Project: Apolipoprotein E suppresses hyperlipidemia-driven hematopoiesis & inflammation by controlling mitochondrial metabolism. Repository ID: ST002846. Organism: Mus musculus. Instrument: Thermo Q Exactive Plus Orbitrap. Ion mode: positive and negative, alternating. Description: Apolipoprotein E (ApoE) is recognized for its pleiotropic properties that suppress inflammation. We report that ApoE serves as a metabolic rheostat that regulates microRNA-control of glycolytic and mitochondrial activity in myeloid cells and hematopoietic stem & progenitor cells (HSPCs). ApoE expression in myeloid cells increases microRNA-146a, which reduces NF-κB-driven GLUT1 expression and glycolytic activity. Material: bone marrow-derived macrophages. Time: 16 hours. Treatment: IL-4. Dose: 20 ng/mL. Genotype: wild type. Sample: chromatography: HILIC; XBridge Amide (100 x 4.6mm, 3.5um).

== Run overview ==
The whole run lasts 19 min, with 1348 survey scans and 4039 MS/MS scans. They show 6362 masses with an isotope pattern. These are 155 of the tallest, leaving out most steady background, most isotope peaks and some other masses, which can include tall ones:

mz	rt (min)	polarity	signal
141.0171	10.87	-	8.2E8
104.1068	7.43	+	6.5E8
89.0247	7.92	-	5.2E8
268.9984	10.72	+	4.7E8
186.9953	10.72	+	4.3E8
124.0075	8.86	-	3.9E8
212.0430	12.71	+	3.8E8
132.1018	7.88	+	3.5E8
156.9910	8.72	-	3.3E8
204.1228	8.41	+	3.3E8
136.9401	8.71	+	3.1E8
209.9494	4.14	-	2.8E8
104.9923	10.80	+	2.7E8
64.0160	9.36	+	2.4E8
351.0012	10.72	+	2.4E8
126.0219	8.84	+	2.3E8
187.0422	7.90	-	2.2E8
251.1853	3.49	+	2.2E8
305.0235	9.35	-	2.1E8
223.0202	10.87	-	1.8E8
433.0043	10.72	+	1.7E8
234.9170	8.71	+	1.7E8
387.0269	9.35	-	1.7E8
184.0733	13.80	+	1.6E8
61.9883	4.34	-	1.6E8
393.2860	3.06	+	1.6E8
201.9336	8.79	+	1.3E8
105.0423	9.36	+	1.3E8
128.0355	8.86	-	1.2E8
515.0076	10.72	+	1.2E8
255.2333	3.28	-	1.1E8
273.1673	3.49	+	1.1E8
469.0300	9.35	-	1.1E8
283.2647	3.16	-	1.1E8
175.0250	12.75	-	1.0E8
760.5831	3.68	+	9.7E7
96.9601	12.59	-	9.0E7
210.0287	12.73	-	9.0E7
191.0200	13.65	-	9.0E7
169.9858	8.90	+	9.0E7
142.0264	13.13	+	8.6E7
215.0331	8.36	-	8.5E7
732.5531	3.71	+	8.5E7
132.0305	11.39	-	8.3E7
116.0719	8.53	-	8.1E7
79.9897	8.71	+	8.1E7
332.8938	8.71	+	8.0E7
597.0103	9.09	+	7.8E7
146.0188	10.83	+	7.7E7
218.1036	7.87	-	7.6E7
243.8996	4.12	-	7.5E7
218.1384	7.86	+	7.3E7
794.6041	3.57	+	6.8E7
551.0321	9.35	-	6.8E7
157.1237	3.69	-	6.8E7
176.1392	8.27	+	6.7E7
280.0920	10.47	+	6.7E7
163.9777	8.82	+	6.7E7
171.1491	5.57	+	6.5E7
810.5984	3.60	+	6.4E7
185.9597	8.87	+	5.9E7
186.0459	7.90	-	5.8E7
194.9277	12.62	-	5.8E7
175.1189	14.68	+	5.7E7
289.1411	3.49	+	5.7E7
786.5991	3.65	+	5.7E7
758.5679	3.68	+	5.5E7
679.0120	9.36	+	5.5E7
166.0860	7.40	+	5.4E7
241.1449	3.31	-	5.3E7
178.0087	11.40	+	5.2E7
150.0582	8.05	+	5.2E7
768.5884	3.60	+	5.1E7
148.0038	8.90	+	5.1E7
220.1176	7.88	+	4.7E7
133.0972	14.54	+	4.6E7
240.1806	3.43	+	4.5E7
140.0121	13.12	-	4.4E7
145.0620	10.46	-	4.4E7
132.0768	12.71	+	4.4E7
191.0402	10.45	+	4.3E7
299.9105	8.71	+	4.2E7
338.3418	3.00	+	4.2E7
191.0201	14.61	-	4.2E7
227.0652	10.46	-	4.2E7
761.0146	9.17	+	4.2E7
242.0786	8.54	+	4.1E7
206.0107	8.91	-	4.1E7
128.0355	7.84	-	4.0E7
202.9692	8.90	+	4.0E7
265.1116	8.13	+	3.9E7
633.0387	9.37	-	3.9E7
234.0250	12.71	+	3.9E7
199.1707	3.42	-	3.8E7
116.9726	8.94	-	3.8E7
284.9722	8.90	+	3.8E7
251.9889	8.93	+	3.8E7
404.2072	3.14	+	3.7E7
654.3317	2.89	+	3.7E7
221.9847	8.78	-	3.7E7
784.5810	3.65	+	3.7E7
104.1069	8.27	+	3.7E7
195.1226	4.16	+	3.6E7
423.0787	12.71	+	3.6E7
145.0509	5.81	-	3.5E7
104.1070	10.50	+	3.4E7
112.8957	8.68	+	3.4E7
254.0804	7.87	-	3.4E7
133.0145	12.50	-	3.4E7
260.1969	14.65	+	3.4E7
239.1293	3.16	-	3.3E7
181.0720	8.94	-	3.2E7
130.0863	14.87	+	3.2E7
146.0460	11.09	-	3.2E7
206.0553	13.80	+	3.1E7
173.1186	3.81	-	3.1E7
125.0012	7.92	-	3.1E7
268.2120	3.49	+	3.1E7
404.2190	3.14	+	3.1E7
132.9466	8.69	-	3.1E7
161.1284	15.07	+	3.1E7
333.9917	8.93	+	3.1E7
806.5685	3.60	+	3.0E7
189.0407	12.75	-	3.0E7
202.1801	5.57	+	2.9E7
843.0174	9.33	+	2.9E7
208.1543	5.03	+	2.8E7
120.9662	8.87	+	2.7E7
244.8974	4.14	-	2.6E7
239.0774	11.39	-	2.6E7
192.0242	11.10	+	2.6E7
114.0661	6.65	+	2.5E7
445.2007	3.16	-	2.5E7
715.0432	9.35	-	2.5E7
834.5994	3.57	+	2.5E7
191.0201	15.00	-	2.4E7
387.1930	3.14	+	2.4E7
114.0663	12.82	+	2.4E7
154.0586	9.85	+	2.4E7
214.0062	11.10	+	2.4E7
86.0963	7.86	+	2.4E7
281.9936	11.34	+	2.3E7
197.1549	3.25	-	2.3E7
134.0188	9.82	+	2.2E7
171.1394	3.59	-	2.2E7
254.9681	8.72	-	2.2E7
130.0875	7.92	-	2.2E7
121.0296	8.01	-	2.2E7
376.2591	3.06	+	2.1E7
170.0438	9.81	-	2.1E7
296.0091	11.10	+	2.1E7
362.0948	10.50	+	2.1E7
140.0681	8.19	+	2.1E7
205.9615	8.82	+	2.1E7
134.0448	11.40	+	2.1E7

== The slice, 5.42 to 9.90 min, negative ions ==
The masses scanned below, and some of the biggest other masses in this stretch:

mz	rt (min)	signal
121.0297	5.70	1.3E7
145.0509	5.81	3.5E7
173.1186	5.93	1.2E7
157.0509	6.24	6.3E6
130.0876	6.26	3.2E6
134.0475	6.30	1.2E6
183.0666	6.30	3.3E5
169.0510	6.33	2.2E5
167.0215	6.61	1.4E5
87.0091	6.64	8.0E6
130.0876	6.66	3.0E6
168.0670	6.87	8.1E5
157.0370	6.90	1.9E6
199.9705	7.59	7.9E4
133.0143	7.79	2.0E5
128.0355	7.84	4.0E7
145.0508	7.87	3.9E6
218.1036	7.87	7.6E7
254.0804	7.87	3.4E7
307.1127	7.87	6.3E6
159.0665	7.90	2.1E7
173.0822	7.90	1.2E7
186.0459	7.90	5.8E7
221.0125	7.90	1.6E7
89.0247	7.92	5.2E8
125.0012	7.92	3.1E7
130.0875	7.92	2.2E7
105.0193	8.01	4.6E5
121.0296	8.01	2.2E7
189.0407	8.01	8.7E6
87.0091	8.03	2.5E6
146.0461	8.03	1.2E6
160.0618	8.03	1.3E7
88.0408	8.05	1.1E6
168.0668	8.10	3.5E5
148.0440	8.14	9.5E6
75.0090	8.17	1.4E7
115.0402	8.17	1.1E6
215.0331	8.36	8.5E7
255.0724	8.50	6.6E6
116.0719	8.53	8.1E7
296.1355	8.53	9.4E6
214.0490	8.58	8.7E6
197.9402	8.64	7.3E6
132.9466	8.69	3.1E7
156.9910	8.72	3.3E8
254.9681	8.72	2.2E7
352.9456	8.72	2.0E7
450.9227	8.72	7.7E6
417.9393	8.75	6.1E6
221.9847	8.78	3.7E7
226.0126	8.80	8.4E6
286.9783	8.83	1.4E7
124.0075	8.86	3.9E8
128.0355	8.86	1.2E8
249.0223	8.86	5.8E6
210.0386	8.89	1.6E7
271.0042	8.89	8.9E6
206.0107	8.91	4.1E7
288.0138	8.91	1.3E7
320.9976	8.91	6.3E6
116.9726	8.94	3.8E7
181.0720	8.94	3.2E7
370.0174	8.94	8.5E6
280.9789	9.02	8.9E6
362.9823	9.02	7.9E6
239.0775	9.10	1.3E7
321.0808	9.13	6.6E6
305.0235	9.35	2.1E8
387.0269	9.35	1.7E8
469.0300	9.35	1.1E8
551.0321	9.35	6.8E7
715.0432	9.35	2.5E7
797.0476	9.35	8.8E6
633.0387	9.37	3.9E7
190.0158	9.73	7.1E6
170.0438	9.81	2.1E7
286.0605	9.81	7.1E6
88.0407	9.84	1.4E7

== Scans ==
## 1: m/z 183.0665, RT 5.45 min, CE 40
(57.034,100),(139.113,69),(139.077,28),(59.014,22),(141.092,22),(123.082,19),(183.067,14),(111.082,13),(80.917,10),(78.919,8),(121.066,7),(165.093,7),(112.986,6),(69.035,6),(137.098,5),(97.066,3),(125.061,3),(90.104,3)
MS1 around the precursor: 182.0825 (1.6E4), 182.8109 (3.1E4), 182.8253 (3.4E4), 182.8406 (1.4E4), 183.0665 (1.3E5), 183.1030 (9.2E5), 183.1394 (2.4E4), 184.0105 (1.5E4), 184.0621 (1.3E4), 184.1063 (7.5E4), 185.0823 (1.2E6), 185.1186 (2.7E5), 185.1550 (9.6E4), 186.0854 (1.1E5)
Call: Ion formula C9H11O4-; adduct and structure open.
Assigned peaks:
- m/z 183.067 C9H11O4- precursor
- m/z 139.077 C8H11O2-
- m/z 121.066 C8H9O-
- m/z 111.082 C7H11O-
- m/z 69.035 C4H5O-
- m/z 59.014 C2H3O2-
- m/z 57.034 C3H5O-

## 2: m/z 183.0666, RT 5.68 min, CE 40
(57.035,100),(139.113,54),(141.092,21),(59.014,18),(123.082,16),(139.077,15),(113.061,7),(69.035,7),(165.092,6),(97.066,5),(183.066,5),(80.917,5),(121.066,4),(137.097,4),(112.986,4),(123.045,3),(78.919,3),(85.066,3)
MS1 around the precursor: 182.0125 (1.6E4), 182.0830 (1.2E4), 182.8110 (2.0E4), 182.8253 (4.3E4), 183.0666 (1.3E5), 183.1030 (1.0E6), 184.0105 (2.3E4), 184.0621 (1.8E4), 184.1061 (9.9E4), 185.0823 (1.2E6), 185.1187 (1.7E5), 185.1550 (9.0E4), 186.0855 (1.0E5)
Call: Ion formula C9H11O4-; adduct and structure open.
Assigned peaks:
- m/z 183.066 C9H11O4- precursor
- m/z 139.077 C8H11O2-
- m/z 121.066 C8H9O-
- m/z 113.061 C6H9O2-
- m/z 97.066 C6H9O-
- m/z 69.035 C4H5O-
- m/z 59.014 C2H3O2-
- m/z 57.035 C3H5O-

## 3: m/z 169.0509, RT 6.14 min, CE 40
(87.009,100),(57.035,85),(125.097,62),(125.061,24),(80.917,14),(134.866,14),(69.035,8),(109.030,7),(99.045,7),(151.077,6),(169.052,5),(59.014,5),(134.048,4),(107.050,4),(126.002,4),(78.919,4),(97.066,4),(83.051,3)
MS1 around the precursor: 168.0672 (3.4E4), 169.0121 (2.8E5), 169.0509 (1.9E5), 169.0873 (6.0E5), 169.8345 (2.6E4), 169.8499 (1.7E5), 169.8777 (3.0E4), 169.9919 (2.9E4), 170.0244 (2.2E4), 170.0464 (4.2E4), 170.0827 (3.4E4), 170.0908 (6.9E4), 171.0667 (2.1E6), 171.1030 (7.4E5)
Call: Ion formula C8H9O4-; adduct and structure open.
Assigned peaks:
- m/z 169.052 C8H9O4- precursor
- m/z 125.061 C7H9O2-
- m/z 109.030 C6H5O2-
- m/z 99.045 C5H7O2-
- m/z 87.009 C3H3O3-
- m/z 69.035 C4H5O-
- m/z 59.014 C2H3O2-
- m/z 57.035 C3H5O-

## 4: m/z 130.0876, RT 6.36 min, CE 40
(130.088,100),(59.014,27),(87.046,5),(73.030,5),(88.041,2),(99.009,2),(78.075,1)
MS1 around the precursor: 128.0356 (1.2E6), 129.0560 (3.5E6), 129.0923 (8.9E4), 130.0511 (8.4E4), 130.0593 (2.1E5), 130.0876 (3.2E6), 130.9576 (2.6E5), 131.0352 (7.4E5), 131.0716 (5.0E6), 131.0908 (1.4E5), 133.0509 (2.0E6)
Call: Ion formula C6H12NO2-; adduct and structure open.
Assigned peaks:
- m/z 130.088 C6H12NO2- precursor
- m/z 88.041 C3H6NO2-
- m/z 87.046 C4H7O2-
- m/z 73.030 C3H5O2-
- m/z 59.014 C2H3O2-

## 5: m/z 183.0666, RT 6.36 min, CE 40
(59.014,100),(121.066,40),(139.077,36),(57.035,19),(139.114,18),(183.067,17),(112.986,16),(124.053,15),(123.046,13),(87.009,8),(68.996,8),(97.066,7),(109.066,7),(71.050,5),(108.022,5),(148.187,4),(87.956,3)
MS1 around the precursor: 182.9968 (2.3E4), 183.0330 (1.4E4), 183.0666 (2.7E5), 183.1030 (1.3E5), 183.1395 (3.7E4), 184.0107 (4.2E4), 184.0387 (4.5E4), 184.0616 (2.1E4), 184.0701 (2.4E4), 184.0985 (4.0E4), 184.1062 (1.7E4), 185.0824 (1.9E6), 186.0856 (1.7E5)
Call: Ion formula C9H11O4-; adduct and structure open.
Assigned peaks:
- m/z 183.067 C9H11O4- precursor
- m/z 139.077 C8H11O2-
- m/z 124.053 C7H8O2-•
- m/z 123.046 C7H7O2-
- m/z 121.066 C8H9O-
- m/z 109.066 C7H9O-
- m/z 97.066 C6H9O-
- m/z 87.009 C3H3O3-
- m/z 71.050 C4H7O-
- m/z 59.014 C2H3O2-
- m/z 57.035 C3H5O-

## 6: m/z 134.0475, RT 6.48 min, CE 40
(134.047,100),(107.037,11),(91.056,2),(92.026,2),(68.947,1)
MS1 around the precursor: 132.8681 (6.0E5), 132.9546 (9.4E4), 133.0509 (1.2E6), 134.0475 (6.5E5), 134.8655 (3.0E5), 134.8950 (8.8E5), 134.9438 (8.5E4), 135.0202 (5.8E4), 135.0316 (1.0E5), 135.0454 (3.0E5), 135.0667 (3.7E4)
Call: Ion formula C5H4N5-; adduct and structure open.
Assigned peaks:
- m/z 134.047 C5H4N5- precursor
- m/z 107.037 C4H3N4-
- m/z 92.026 C4H2N3-

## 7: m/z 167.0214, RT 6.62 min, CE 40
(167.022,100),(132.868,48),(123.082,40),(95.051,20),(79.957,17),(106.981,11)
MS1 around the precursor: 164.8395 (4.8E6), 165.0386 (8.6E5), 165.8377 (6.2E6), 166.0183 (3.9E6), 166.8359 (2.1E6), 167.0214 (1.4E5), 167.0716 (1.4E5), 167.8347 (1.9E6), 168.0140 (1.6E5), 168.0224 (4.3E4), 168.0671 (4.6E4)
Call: No confident formula. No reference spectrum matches. The spectrum may be mixed.

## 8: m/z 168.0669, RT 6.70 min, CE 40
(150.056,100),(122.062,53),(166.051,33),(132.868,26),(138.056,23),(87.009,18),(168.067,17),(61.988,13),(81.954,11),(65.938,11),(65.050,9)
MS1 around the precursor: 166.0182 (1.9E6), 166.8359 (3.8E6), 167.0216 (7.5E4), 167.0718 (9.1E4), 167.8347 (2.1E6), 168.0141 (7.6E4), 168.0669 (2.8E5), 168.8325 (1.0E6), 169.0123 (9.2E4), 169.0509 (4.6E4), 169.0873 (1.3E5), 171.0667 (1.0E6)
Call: Ion formula C8H10NO3-; adduct and structure open. Likely class: Pyridines and derivatives.
Assigned peaks:
- m/z 168.067 C8H10NO3- precursor
- m/z 150.056 C8H8NO2-
- m/z 138.056 C7H8NO2-
- m/z 122.062 C7H8NO-
- m/z 87.009 C3H3O3-

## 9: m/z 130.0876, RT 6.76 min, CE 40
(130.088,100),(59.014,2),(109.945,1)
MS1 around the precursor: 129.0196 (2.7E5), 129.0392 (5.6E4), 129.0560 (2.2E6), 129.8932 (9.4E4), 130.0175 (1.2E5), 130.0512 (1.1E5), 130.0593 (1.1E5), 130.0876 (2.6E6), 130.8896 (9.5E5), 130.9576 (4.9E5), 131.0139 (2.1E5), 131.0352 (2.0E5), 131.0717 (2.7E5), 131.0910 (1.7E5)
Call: Ion formula C6H12NO2-; adduct and structure open. A better scan would help confirm this.
Assigned peaks:
- m/z 130.088 C6H12NO2- precursor
- m/z 59.014 C2H3O2-

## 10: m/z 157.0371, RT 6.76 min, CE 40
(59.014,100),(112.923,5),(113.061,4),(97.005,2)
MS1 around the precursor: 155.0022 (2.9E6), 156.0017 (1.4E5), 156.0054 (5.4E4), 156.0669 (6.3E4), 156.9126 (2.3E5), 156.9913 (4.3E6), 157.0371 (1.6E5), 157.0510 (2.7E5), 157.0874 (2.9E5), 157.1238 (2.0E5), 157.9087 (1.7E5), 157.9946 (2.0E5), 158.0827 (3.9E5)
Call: Ion C4H5N4O3-, likely [M-H]- of C4H6N4O3; structure open.
Structure candidates for C4H6N4O3 [M-H]-, most likely first:
- 48% Allantoin, NC(=O)NC1N=C(O)N=C1O
- 3% 6-amino-5-hydroxyimino-1,3-diazinane-2,4-dione, NC1NC(=O)NC(=O)C1=NO
- 49% not listed
Assigned peaks:
- m/z 59.014 C2H3O2-

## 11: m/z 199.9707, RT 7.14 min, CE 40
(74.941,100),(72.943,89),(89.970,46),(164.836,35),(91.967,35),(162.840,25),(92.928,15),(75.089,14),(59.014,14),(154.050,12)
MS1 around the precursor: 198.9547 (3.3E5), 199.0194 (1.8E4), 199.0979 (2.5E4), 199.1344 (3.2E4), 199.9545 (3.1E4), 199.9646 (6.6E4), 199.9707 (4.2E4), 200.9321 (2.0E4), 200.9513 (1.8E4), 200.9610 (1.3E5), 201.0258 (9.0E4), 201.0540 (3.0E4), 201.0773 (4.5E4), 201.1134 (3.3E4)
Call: Reads as inorganic or metal-containing ion. The spectrum may be mixed.

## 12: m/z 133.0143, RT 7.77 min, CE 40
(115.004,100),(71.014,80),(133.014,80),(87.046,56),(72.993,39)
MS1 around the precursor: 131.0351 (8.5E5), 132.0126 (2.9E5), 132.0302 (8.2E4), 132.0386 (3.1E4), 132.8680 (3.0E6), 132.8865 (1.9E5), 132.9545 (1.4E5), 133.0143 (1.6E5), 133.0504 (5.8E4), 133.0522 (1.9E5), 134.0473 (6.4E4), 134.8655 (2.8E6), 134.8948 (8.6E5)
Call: Ion formula C4H5O5-; adduct and structure open.
Assigned peaks:
- m/z 133.014 C4H5O5- precursor
- m/z 115.004 C4H3O4-
- m/z 72.993 C2HO3-
- m/z 71.014 C3H3O2-

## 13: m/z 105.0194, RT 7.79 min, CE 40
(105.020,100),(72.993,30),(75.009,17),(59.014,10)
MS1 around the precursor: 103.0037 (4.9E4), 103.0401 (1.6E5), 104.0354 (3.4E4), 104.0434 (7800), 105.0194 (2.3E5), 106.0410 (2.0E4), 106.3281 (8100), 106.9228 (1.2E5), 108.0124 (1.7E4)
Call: Ion formula C3H5O4-; adduct and structure open.
Assigned peaks:
- m/z 105.020 C3H5O4- precursor
- m/z 75.009 C2H3O3-
- m/z 72.993 C2HO3-
- m/z 59.014 C2H3O2-

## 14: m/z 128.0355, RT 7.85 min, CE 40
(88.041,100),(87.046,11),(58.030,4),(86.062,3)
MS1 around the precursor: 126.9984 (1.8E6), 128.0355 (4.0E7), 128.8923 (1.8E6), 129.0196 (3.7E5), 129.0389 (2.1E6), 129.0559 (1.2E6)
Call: Best ion formula, uncertain: C5H6NO3-.

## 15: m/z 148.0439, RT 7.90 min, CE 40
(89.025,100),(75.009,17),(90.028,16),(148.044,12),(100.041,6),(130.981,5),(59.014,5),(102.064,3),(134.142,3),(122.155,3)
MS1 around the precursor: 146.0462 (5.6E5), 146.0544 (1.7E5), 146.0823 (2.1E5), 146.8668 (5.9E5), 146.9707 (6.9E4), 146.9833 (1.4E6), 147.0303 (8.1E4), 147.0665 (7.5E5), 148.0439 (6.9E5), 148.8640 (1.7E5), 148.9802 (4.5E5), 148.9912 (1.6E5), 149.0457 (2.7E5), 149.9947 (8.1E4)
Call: By mass alone: 100.041 C4H6NO2-, 59.014 C2H3O2-. No confident formula. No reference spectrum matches.

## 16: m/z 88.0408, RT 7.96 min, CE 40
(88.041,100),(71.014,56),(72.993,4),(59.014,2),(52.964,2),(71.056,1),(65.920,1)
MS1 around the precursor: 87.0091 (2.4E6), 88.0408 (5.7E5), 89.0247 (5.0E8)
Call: Mass differences fit NH3 to 71.014. By mass alone: 71.014 C3H3O2-. No confident formula. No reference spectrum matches. The spectrum may be mixed.

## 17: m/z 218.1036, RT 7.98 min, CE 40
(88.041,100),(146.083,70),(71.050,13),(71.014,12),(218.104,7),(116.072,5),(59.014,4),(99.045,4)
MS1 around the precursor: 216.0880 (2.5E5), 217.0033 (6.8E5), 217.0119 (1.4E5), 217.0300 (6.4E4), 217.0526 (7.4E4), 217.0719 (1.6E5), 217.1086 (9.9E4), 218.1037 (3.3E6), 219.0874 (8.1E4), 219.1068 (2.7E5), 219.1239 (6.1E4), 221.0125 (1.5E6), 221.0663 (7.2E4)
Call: [M-H]- of pantothenic acid (C9H17NO5); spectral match. CC(C)(CO)C(O)C(=O)NCCC(=O)O Regioisomers cannot be ruled out by MS2. Class: Organooxygen compounds.
Assigned peaks:
- m/z 218.104 C9H16NO5- precursor
- m/z 146.083 C6H12NO3- (piece *NC(=O)C(O)C(C)(C)CO)
- m/z 116.072 C5H10NO2-
- m/z 99.045 C5H7O2-
- m/z 88.041 C3H6NO2-
- m/z 71.050 C4H7O- (piece *C(C)(C)CO)
- m/z 71.014 C3H3O2-
- m/z 59.014 C2H3O2- acetate or sugar cross-ring ion

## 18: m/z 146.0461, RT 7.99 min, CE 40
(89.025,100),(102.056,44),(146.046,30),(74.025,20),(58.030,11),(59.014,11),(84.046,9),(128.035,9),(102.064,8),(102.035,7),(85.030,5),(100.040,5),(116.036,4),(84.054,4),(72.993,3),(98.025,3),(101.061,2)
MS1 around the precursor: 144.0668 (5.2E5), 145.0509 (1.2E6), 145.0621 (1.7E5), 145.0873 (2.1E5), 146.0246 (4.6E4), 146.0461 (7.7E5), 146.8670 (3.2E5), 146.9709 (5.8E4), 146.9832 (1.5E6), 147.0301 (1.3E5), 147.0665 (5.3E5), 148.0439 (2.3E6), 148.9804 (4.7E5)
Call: Ion C5H8NO4-, likely [M-H]- of C5H9NO4; structure open. Likely class: Carboxylic acids and derivatives.
Assigned peaks:
- m/z 146.046 C5H8NO4- precursor
- m/z 128.035 C5H6NO3-
- m/z 102.056 C4H8NO2-
- m/z 100.040 C4H6NO2-
- m/z 89.025 C3H5O3-
- m/z 85.030 C4H5O2-
- m/z 84.046 C4H6NO-
- m/z 74.025 C2H4NO2-
- m/z 59.014 C2H3O2-
- m/z 58.030 C2H4NO-

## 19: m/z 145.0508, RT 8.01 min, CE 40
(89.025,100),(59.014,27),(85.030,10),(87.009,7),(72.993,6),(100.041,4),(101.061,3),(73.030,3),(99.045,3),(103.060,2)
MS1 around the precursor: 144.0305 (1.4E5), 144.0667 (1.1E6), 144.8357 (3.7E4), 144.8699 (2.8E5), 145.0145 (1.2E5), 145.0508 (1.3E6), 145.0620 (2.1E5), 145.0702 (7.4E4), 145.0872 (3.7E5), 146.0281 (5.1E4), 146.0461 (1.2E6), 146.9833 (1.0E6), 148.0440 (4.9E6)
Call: Ion formula C6H9O4-; adduct and structure open.
Assigned peaks:
- m/z 89.025 C3H5O3-
- m/z 87.009 C3H3O3-
- m/z 85.030 C4H5O2-
- m/z 72.993 C2HO3-
- m/z 59.014 C2H3O2-

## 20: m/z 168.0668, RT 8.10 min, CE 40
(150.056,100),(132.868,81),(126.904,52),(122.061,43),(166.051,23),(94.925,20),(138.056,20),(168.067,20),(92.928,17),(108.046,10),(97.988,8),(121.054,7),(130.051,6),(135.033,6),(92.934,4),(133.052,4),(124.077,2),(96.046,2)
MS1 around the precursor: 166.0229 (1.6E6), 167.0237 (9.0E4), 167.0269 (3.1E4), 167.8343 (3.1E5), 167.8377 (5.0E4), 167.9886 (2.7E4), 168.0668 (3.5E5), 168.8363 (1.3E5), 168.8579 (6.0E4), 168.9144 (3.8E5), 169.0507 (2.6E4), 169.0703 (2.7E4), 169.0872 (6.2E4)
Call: Ion formula C8H10NO3-; adduct and structure open. The spectrum may be mixed.

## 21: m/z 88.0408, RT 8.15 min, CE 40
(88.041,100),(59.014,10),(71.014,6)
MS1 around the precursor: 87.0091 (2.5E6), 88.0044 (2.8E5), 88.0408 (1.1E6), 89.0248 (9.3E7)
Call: [M-H]- of C3H7NO2; a weak lead is Alanine, CC(N)C(=O)O or something close to it. Likely class: Carboxylic acids and derivatives.
Structure candidates for C3H7NO2 [M-H]-, most likely first:
- 20% Alanine, CC(N)C(=O)O
- 6% beta-Alanine, NCCC(=O)O
- 74% not listed
Assigned peaks:
- m/z 88.041 C3H6NO2- precursor
- m/z 71.014 C3H3O2-
- m/z 59.014 C2H3O2-

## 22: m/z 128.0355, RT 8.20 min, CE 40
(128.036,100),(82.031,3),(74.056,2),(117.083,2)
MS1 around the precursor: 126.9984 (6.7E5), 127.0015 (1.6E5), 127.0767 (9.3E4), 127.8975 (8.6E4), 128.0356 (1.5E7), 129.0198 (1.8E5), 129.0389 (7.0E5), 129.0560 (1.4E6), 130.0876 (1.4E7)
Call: Ion formula C5H6NO3-; adduct and structure open.

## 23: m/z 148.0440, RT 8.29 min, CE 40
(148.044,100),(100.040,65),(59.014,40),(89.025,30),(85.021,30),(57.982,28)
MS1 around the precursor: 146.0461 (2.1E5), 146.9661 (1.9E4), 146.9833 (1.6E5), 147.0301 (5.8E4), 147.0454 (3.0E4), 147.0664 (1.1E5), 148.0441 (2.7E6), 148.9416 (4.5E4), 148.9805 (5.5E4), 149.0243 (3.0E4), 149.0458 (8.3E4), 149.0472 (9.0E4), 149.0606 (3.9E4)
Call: Ion C5H10NO2S-, likely [M-H]- of C5H11NO2S; structure open.
Structure candidates for C5H11NO2S [M-H]-, most likely first:
- 27% 1-aci-nitro-omega-(methylsulfanyl)alkane, CSCCCC=[N+]([O-])O
- 12% Methionine, CSCCC(N)C(=O)O
- 4% N-hydroxy-2-methyl-2-methylsulfanylpropanamide, CSC(C)(C)C(=O)NO
- 57% not listed
Assigned peaks:
- m/z 148.044 C5H10NO2S- precursor
- m/z 100.040 C4H6NO2-
- m/z 59.014 C2H3O2-

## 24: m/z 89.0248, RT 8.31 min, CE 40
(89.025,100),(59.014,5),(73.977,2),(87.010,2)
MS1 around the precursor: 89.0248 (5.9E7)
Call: Ion formula C3H5O3-; adduct and structure open. May be an in-source fragment.
Assigned peaks:
- m/z 89.025 C3H5O3- precursor
- m/z 59.014 C2H3O2-

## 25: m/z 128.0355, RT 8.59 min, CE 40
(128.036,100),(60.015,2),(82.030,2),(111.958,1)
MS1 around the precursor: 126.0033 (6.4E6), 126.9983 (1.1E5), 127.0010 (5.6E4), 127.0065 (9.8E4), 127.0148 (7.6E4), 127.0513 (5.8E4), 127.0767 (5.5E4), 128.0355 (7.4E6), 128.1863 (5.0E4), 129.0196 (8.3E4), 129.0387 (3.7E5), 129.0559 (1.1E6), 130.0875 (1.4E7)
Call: Ion formula C5H6NO3-; adduct and structure open.

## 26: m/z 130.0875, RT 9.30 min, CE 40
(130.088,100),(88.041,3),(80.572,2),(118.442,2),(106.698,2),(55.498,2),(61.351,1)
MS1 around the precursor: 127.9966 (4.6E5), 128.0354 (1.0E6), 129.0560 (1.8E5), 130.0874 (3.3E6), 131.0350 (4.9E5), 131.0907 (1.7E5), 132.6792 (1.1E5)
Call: Ion formula C6H12NO2-; adduct and structure open. A better scan would help confirm this.

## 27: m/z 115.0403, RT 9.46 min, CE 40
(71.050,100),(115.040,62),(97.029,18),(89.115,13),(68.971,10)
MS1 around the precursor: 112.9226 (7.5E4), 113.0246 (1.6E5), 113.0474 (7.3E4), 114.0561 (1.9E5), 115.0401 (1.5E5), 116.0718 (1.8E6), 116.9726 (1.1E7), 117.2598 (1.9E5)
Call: Ion formula C5H7O3-; adduct and structure open.
Assigned peaks:
- m/z 115.040 C5H7O3- precursor
- m/z 97.029 C5H5O2-
- m/z 71.050 C4H7O-

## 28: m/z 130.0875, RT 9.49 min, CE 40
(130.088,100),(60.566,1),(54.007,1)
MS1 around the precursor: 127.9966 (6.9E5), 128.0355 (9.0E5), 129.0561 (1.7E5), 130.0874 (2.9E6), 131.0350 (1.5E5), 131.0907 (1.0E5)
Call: Ion formula C6H12NO2-; adduct and structure open. A better scan would help confirm this.

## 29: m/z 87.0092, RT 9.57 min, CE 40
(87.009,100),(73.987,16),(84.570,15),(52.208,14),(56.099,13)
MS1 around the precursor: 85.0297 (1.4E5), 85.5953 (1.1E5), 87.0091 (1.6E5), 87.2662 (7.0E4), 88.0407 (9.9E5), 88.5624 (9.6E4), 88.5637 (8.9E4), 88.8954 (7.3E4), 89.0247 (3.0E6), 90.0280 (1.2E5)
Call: Best ion formula, uncertain: C3H3O3-. May be an in-source fragment.

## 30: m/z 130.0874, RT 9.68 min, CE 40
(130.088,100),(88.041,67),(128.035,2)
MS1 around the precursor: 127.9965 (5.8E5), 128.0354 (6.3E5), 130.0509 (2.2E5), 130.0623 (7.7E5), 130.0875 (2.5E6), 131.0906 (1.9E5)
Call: Ion formula C6H12NO2-; adduct and structure open. A better scan would help confirm this.
Assigned peaks:
- m/z 130.088 C6H12NO2- precursor
- m/z 88.041 C3H6NO2-

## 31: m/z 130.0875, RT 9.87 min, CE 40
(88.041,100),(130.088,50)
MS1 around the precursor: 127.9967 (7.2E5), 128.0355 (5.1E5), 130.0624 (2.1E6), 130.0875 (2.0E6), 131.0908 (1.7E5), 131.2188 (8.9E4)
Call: Ion formula C6H12NO2-; adduct and structure open. A better scan would help confirm this. The spectrum may be mixed.
Assigned peaks:
- m/z 130.088 C6H12NO2- precursor
- m/z 88.041 C3H6NO2-

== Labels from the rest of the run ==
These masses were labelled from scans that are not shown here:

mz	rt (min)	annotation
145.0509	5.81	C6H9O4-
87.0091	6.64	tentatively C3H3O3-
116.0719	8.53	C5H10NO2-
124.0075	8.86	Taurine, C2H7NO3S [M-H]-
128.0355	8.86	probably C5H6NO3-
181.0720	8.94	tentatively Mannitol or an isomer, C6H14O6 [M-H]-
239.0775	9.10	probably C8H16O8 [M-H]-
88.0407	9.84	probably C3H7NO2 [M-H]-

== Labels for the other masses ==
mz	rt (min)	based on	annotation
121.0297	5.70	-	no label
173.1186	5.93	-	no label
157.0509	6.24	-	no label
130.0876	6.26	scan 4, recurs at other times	C6H12NO2- (perhaps background, or a peak's tail)
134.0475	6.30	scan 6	C5H4N5-
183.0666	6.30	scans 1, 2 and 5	C9H11O4-
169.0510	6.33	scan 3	C8H9O4-
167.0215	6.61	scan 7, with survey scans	probably an isotope peak of 166.0182
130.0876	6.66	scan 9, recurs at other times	probably C6H12NO2- (perhaps background, or a peak's tail)
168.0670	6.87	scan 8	C8H10NO3-
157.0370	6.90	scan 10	probably C4H6N4O3 [M-H]-
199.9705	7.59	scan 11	probably an inorganic or metal-containing ion
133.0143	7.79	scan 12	C4H5O5-
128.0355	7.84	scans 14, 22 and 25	tentatively C5H6NO3-
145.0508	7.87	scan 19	C6H9O4-
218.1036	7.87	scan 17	putatively pantothenic acid, C9H17NO5 [M-H]-
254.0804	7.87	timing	probably [M+Cl]- of the molecule that gives 218.1036 (putatively pantothenic acid)
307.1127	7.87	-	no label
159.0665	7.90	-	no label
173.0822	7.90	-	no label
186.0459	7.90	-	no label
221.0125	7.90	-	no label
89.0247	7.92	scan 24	C3H5O3-
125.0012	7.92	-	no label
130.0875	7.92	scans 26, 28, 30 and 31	probably C6H12NO2-
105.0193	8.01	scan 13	C3H5O4-
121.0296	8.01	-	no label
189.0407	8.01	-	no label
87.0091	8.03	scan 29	tentatively C3H3O3-
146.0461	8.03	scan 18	probably C5H9NO4 [M-H]-
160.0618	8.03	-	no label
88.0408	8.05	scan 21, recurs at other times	tentatively Alanine or an isomer, C3H7NO2 [M-H]- (perhaps background, or a peak's tail)
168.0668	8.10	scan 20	probably C8H10NO3- (the spectrum may be mixed)
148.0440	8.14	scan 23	probably C5H11NO2S [M-H]-
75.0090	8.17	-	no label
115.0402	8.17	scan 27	C5H7O3-
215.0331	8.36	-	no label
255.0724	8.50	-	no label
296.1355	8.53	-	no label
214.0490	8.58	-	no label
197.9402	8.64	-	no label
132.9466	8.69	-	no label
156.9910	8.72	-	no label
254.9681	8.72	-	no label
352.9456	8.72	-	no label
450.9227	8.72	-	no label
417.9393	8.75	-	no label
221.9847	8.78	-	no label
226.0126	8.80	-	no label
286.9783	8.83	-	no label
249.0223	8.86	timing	probably [2M-H]- of the molecule that gives 124.0075 (Taurine)
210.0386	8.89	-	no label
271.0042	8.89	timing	probably [2M+Na-2H]- of the molecule that gives 124.0075 (Taurine)
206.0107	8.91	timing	probably [M-H+CH3COONa]- of the molecule that gives 124.0075 (Taurine)
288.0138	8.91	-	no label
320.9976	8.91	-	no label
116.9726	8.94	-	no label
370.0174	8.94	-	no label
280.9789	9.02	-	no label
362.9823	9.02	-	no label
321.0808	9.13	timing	probably [M-H+CH3COONa]- of the molecule that gives 239.0775 (C8H16O8)
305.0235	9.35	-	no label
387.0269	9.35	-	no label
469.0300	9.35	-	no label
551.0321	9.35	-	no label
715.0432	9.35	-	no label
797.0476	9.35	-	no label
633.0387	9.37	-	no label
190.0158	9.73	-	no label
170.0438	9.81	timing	probably [M-H+CH3COONa]- of the molecule that gives 88.0407 (C3H7NO2)
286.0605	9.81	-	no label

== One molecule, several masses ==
- At 7.87 min, 2 masses probably come from one molecule, putatively pantothenic acid (C9H17NO5): 218.1036 [M-H]- and 254.0804 [M+Cl]-.
- At 8.86 min, 4 masses probably come from one molecule, Taurine (C2H7NO3S): 124.0075 [M-H]-, 206.0107 [M-H+CH3COONa]-, 249.0223 [2M-H]- and 271.0042 [2M+Na-2H]-.
- At 9.10 min, 2 masses probably come from one molecule, C8H16O8: 239.0775 [M-H]- and 321.0808 [M-H+CH3COONa]-.
- At 9.84 min, 2 masses probably come from one molecule, C3H7NO2: 88.0407 [M-H]- and 170.0438 [M-H+CH3COONa]-.